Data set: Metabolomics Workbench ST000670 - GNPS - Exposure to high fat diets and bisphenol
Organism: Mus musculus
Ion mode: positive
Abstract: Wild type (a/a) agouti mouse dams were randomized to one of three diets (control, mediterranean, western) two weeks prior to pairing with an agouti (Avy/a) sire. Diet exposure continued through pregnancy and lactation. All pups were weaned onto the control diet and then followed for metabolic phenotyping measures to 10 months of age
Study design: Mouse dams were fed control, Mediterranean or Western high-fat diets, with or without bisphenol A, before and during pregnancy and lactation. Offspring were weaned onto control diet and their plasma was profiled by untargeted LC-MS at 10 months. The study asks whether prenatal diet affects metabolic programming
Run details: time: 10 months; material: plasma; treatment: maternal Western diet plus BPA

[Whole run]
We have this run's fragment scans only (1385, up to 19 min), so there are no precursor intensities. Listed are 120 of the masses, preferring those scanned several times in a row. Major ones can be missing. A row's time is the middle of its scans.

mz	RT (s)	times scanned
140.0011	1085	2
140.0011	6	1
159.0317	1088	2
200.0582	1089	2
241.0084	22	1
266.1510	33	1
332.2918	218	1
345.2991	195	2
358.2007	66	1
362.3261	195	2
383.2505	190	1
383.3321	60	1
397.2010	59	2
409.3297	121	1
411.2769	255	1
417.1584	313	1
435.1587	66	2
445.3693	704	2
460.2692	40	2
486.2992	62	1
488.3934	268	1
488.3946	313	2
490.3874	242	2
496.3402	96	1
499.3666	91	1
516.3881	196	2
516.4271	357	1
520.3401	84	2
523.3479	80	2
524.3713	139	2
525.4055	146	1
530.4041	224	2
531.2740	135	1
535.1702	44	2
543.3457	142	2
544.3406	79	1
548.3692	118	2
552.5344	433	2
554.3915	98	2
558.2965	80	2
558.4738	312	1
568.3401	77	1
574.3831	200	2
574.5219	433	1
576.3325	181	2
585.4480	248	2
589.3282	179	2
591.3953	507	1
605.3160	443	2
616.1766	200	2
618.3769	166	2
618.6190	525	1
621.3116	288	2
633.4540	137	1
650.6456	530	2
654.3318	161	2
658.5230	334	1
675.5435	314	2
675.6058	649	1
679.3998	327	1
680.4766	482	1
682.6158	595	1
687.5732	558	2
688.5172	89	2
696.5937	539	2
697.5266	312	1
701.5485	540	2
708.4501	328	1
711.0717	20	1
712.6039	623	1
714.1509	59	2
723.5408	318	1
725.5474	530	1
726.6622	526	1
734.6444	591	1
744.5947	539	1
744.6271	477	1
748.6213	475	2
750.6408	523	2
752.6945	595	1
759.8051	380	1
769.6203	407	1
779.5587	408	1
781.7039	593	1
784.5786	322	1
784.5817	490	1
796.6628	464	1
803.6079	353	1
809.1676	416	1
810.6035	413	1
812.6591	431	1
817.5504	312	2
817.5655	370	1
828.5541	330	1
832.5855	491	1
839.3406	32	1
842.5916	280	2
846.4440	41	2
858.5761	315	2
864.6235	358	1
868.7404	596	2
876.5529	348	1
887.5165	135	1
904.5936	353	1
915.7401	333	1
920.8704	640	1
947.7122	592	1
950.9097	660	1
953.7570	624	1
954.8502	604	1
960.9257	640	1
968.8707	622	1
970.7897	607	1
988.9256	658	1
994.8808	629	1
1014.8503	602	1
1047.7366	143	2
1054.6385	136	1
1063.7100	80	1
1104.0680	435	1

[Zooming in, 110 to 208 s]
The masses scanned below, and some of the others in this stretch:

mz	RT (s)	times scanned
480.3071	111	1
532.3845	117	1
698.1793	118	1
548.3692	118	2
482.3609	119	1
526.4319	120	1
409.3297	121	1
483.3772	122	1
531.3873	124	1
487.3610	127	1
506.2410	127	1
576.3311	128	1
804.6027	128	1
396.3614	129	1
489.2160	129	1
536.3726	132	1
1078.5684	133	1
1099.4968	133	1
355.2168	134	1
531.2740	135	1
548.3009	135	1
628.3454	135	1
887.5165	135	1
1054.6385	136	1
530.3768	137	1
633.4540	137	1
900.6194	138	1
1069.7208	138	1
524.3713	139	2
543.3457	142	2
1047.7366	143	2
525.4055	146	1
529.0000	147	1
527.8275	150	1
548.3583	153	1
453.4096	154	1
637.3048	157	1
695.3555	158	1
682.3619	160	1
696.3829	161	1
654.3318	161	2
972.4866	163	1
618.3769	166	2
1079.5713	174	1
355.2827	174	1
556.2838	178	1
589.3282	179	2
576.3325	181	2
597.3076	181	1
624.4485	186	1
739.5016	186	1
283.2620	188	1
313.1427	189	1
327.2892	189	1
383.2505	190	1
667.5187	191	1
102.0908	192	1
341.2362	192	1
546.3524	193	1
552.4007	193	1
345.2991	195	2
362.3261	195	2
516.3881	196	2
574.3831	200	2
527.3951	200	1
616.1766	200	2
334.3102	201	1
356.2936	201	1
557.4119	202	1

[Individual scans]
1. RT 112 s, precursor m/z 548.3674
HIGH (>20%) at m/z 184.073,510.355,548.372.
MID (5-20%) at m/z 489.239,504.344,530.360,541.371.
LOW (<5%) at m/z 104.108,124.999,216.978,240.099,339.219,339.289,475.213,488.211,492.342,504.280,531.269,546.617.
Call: C28H55NO7P+; most likely C28H54NO7P as [M+H]+. No structure assigned. Estimated probability 0.79. Class: Glycerophospholipids. This scan alone may not settle the call.
Peak formulas, by exact mass:
104.108: C5H14NO+
124.999: C2H6O4P+
184.073: C5H15NO4P+
339.289: C21H39O3+
504.344: C26H51NO6P+
510.355: C25H53NO7P+
530.360: C28H53NO6P+
548.372: C28H55NO7P+ precursor

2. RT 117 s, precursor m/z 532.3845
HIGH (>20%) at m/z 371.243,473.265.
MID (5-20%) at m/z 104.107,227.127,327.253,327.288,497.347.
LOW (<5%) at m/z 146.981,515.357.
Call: Best ion formula, uncertain: C28H54NO8+. This spectrum alone may not be enough to confirm it.

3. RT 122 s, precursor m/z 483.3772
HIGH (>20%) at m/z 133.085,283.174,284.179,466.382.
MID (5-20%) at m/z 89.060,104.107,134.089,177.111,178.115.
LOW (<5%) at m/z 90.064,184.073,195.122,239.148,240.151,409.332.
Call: Small ions: 104.107 C5H14NO+, 89.060 C4H9O2+.

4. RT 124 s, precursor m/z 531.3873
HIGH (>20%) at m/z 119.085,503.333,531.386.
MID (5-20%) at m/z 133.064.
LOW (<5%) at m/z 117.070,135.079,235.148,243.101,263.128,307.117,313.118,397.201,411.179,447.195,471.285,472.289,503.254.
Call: C27H56NaO8+; most likely C27H56O8 as [M+Na]+. No structure assigned. This ion alone may not settle the call. Estimated probability 0.80.
Peak formulas, by exact mass:
119.085: C9H11+
133.064: C9H9O+
531.386: C27H56NaO8+ precursor

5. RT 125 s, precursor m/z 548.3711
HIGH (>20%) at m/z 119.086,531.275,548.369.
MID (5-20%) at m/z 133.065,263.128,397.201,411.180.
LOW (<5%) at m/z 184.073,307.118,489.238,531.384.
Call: The ion is C28H55NO7P+. Some main peaks are unassigned, so the spectrum may be mixed.

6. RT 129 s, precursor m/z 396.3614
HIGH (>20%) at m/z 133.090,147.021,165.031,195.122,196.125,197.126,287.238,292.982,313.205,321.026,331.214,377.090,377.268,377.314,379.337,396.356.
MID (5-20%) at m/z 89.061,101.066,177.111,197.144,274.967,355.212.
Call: Losses from the precursor: NH3 to 379.337. Small ions: 89.061 C4H9O2+.

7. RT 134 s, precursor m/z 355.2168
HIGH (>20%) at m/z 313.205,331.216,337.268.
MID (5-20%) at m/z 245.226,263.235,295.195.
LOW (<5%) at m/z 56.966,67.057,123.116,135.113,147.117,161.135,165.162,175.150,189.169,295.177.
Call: Losses from the precursor: C2H2O to 313.205, C2H4O2 to 295.195.

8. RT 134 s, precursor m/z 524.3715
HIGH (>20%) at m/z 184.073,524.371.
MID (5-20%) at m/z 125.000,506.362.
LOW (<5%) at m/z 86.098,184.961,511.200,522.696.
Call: LPC 18:0, C26H54NO7P, [M+H]+ (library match). Belongs to lysophosphatidylcholine.
Peak formulas, by exact mass:
86.098: C5H12N+
184.073: C5H15NO4P+
506.362: C26H53NO6P+
524.371: C26H55NO7P+ precursor

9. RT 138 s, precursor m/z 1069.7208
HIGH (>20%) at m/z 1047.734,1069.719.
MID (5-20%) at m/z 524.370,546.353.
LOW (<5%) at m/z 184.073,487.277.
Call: Appears at about the same time as scan 8, and the two masses fit one molecule, C26H54NO7P, as [M+H]+ there and [2M+Na]+ here. So this ion is probably C52H108N2NaO14P2+.

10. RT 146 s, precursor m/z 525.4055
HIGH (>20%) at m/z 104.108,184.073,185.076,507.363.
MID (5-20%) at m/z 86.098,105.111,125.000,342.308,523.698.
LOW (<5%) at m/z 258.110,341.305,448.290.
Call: Small ions: 104.108 C5H14NO+, 86.098 C5H12N+.

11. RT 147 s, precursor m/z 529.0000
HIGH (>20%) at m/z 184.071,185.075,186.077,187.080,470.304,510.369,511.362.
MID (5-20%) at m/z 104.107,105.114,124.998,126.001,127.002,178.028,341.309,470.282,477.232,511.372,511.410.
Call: Small ions: 105.114 C3H13N4+, 104.107 C5H14NO+.

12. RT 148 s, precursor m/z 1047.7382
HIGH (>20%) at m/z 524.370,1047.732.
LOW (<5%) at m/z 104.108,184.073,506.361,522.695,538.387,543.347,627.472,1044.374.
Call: This mass peaks at the same time as that of scan 8, and together they fit one molecule, C26H54NO7P, as [M+H]+ there and [2M+H]+ here. So this ion is probably C52H109N2O14P2+.

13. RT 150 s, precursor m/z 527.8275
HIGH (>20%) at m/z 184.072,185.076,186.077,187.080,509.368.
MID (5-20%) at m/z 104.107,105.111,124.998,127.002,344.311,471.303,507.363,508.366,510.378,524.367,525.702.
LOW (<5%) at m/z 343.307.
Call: Small ions: 127.002 C5H3O4+, 104.107 C5H14NO+.

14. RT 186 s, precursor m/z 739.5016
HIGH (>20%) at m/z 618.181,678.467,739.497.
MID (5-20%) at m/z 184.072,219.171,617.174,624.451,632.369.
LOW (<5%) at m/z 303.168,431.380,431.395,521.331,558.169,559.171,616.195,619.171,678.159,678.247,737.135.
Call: Best ion formula, uncertain: C41H71O11+. This scan alone may not settle the call.

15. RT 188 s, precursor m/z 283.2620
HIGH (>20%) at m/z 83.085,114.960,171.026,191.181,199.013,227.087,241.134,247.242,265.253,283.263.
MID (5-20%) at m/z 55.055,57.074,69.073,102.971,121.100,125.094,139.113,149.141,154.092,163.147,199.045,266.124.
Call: Best ion formula, uncertain: C18H35O2+.

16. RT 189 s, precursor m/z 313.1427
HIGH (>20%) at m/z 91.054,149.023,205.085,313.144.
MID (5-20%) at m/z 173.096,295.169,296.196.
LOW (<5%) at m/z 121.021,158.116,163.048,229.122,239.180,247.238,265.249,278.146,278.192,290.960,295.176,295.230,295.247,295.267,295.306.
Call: Candidate ion formulas, none certain: C19H21O4+ 0.78. The first would be C19H20O4 as [M+H]+. Assuming C19H21O4+: assigned product ions: 205.085 C12H13O3+, 173.096 C12H13O+, 149.023 C8H5O3+, 91.054 C7H7+.

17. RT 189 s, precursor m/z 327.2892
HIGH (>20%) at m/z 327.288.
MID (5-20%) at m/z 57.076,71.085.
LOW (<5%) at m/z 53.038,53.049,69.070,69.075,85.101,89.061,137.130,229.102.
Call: Best ion formula, uncertain: C20H39O3+. This scan alone may not settle the call.

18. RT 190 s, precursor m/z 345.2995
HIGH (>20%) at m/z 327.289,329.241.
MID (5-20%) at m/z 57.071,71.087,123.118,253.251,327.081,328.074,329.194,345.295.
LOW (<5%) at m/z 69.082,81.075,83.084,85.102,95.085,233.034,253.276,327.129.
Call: The ion is C20H41O4+. Some main peaks are unassigned, so the spectrum may be mixed.

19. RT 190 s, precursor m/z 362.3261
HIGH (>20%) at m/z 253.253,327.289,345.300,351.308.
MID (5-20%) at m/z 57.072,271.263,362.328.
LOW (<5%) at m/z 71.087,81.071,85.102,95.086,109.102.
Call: Probably MG 17:0, C20H40O4, as [M+NH4]+. Estimated probability 0.81.
Peak formulas, by exact mass:
253.253: C17H33O+
271.263: C17H35O2+
327.289: C20H39O3+
345.300: C20H41O4+
362.328: C20H44NO4+ precursor

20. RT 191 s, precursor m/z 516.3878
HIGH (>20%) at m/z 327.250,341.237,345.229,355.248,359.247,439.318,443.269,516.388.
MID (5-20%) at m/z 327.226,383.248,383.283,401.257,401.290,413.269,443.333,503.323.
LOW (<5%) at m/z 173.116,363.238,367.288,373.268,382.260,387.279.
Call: Best ion formula, uncertain: C28H54NO7+. This scan alone may not settle the call. Some main peaks are unassigned, so the spectrum may be mixed.

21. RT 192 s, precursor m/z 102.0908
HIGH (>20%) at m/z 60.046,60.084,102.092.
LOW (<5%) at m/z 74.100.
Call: Best ion formula, uncertain: C5H12NO+.

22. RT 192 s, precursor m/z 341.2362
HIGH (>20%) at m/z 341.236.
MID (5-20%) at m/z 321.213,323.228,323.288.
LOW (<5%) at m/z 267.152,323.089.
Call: The ion is C21H35NaP+. May be an in-source fragment.

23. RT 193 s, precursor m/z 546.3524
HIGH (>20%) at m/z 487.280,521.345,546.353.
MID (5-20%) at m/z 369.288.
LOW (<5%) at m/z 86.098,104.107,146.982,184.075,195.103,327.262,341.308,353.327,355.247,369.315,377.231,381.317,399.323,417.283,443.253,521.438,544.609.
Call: Probably LPC 18:0, C26H54NO7P, as [M+Na]+. Estimated probability 0.82.
Peak formulas, by exact mass:
104.107: C5H14NO+
146.982: C2H5NaO4P+
487.280: C23H45NaO7P+
546.353: C26H54NNaO7P+ precursor

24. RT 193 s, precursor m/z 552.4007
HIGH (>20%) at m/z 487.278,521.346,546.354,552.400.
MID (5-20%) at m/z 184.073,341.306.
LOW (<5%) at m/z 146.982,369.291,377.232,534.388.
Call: The ion is C28H59NO7P+. Some main peaks are unassigned, so the spectrum may be mixed.

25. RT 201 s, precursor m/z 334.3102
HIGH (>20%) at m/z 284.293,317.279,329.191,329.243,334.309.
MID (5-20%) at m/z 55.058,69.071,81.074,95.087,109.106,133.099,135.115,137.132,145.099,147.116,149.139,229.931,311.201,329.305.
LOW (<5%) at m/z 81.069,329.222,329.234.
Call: The ion is C22H40NO+. This scan alone may not settle the call.

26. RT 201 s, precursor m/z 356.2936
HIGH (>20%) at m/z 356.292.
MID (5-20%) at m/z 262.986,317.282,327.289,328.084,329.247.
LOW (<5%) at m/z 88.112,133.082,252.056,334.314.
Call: The ion is C22H39NNaO+. This ion alone may not settle the call.

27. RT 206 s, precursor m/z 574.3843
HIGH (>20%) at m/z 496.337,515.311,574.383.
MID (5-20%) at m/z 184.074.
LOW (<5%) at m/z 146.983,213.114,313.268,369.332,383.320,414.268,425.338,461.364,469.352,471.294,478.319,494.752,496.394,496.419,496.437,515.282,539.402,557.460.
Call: Best ion formula, uncertain: C28H58NNaO7P+. This scan alone may not settle the call.

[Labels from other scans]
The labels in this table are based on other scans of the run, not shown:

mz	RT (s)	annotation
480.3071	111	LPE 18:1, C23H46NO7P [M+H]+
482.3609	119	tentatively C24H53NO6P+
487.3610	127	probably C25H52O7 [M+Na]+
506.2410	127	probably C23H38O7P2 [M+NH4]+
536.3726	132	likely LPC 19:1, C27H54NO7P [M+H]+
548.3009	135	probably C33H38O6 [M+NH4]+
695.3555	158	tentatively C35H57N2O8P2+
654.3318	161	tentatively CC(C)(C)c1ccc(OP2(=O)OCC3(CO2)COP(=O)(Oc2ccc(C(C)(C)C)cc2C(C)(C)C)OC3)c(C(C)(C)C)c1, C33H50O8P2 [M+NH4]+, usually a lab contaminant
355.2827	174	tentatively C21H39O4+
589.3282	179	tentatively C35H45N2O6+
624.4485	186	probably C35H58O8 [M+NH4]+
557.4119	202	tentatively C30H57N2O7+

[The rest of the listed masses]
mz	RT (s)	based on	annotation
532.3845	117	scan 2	tentatively C28H54NO8+
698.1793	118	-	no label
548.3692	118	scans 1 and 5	probably C28H54NO7P [M+H]+
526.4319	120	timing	probably [M+NH4]+ of the molecule that gives 531.3873 (C27H56O8)
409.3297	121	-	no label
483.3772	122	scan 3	no label
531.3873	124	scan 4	probably C27H56O8 [M+Na]+
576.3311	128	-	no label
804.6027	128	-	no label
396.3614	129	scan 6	no label
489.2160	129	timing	probably [M+H]+ of the molecule that gives 506.2410 (C23H38O7P2)
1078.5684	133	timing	probably [2M+NH4]+ of the molecule that gives 548.3009 (C33H38O6)
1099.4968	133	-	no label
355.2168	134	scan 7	no label
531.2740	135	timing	probably [M+H]+ of the molecule that gives 548.3009 (C33H38O6)
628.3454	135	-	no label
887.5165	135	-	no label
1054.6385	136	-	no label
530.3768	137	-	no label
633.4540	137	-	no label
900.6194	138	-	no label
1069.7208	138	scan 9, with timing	probably [2M+Na]+ of the molecule that gives 524.3713 (putatively LPC 18:0)
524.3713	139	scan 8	putatively LPC 18:0, C26H54NO7P [M+H]+
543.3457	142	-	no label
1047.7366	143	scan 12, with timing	probably [2M+H]+ of the molecule that gives 524.3713 (putatively LPC 18:0)
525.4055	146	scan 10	no label
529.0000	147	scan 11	no label
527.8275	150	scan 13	no label
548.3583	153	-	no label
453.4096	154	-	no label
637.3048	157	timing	probably [M+H]+ of the molecule that gives 654.3318 (C33H50O8P2), usually a lab contaminant
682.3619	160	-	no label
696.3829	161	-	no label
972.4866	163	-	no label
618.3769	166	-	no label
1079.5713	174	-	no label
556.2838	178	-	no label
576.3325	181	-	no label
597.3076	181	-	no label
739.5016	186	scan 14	tentatively C41H71O11+
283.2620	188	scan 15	tentatively C18H35O2+
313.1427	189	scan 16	no label
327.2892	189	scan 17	tentatively C20H39O3+
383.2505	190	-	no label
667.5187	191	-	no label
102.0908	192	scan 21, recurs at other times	tentatively C5H12NO+ (perhaps background, or a peak's tail)
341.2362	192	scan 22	probably C21H35NaP+
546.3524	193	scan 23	likely LPC 18:0, C26H54NO7P [M+Na]+
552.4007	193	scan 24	probably C28H59NO7P+ (the spectrum may be mixed)
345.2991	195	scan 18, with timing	probably [M+H]+ of the molecule that gives 362.3261 (likely MG 17:0)
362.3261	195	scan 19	likely MG 17:0, C20H40O4 [M+NH4]+
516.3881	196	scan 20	tentatively C28H54NO7+ (the spectrum may be mixed)
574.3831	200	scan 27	tentatively C28H58NNaO7P+
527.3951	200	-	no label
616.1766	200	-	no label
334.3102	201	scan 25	probably C22H40NO+
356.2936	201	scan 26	probably C22H39NNaO+

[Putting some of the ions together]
- At 124 s, 2 masses probably come from one molecule, C27H56O8: 531.3873 [M+Na]+ and 526.4319 [M+NH4]+.
- At 127 s, 2 masses probably come from one molecule, C23H38O7P2: 506.2410 [M+NH4]+ and 489.2160 [M+H]+.
- At 135 s, 3 masses probably come from one molecule, C33H38O6: 548.3009 [M+NH4]+, 531.2740 [M+H]+ and 1078.5684 [2M+NH4]+.
- At 139 s, 3 masses probably come from one molecule, putatively LPC 18:0 (C26H54NO7P): 524.3713 [M+H]+, 1047.7366 [2M+H]+ and 1069.7208 [2M+Na]+.
- At 161 s, 2 masses probably come from one molecule, tentatively CC(C)(C)c1ccc(OP2(=O)OCC3(CO2)COP(=O)(Oc2ccc(C(C)(C)C)cc2C(C)(C)C)OC3)c(C(C)(C)C)c1 (C33H50O8P2), usually a lab contaminant: 654.3318 [M+NH4]+ and 637.3048 [M+H]+.
- At 195 s, 2 masses probably come from one molecule, likely MG 17:0 (C20H40O4): 362.3261 [M+NH4]+ and 345.2991 [M+H]+.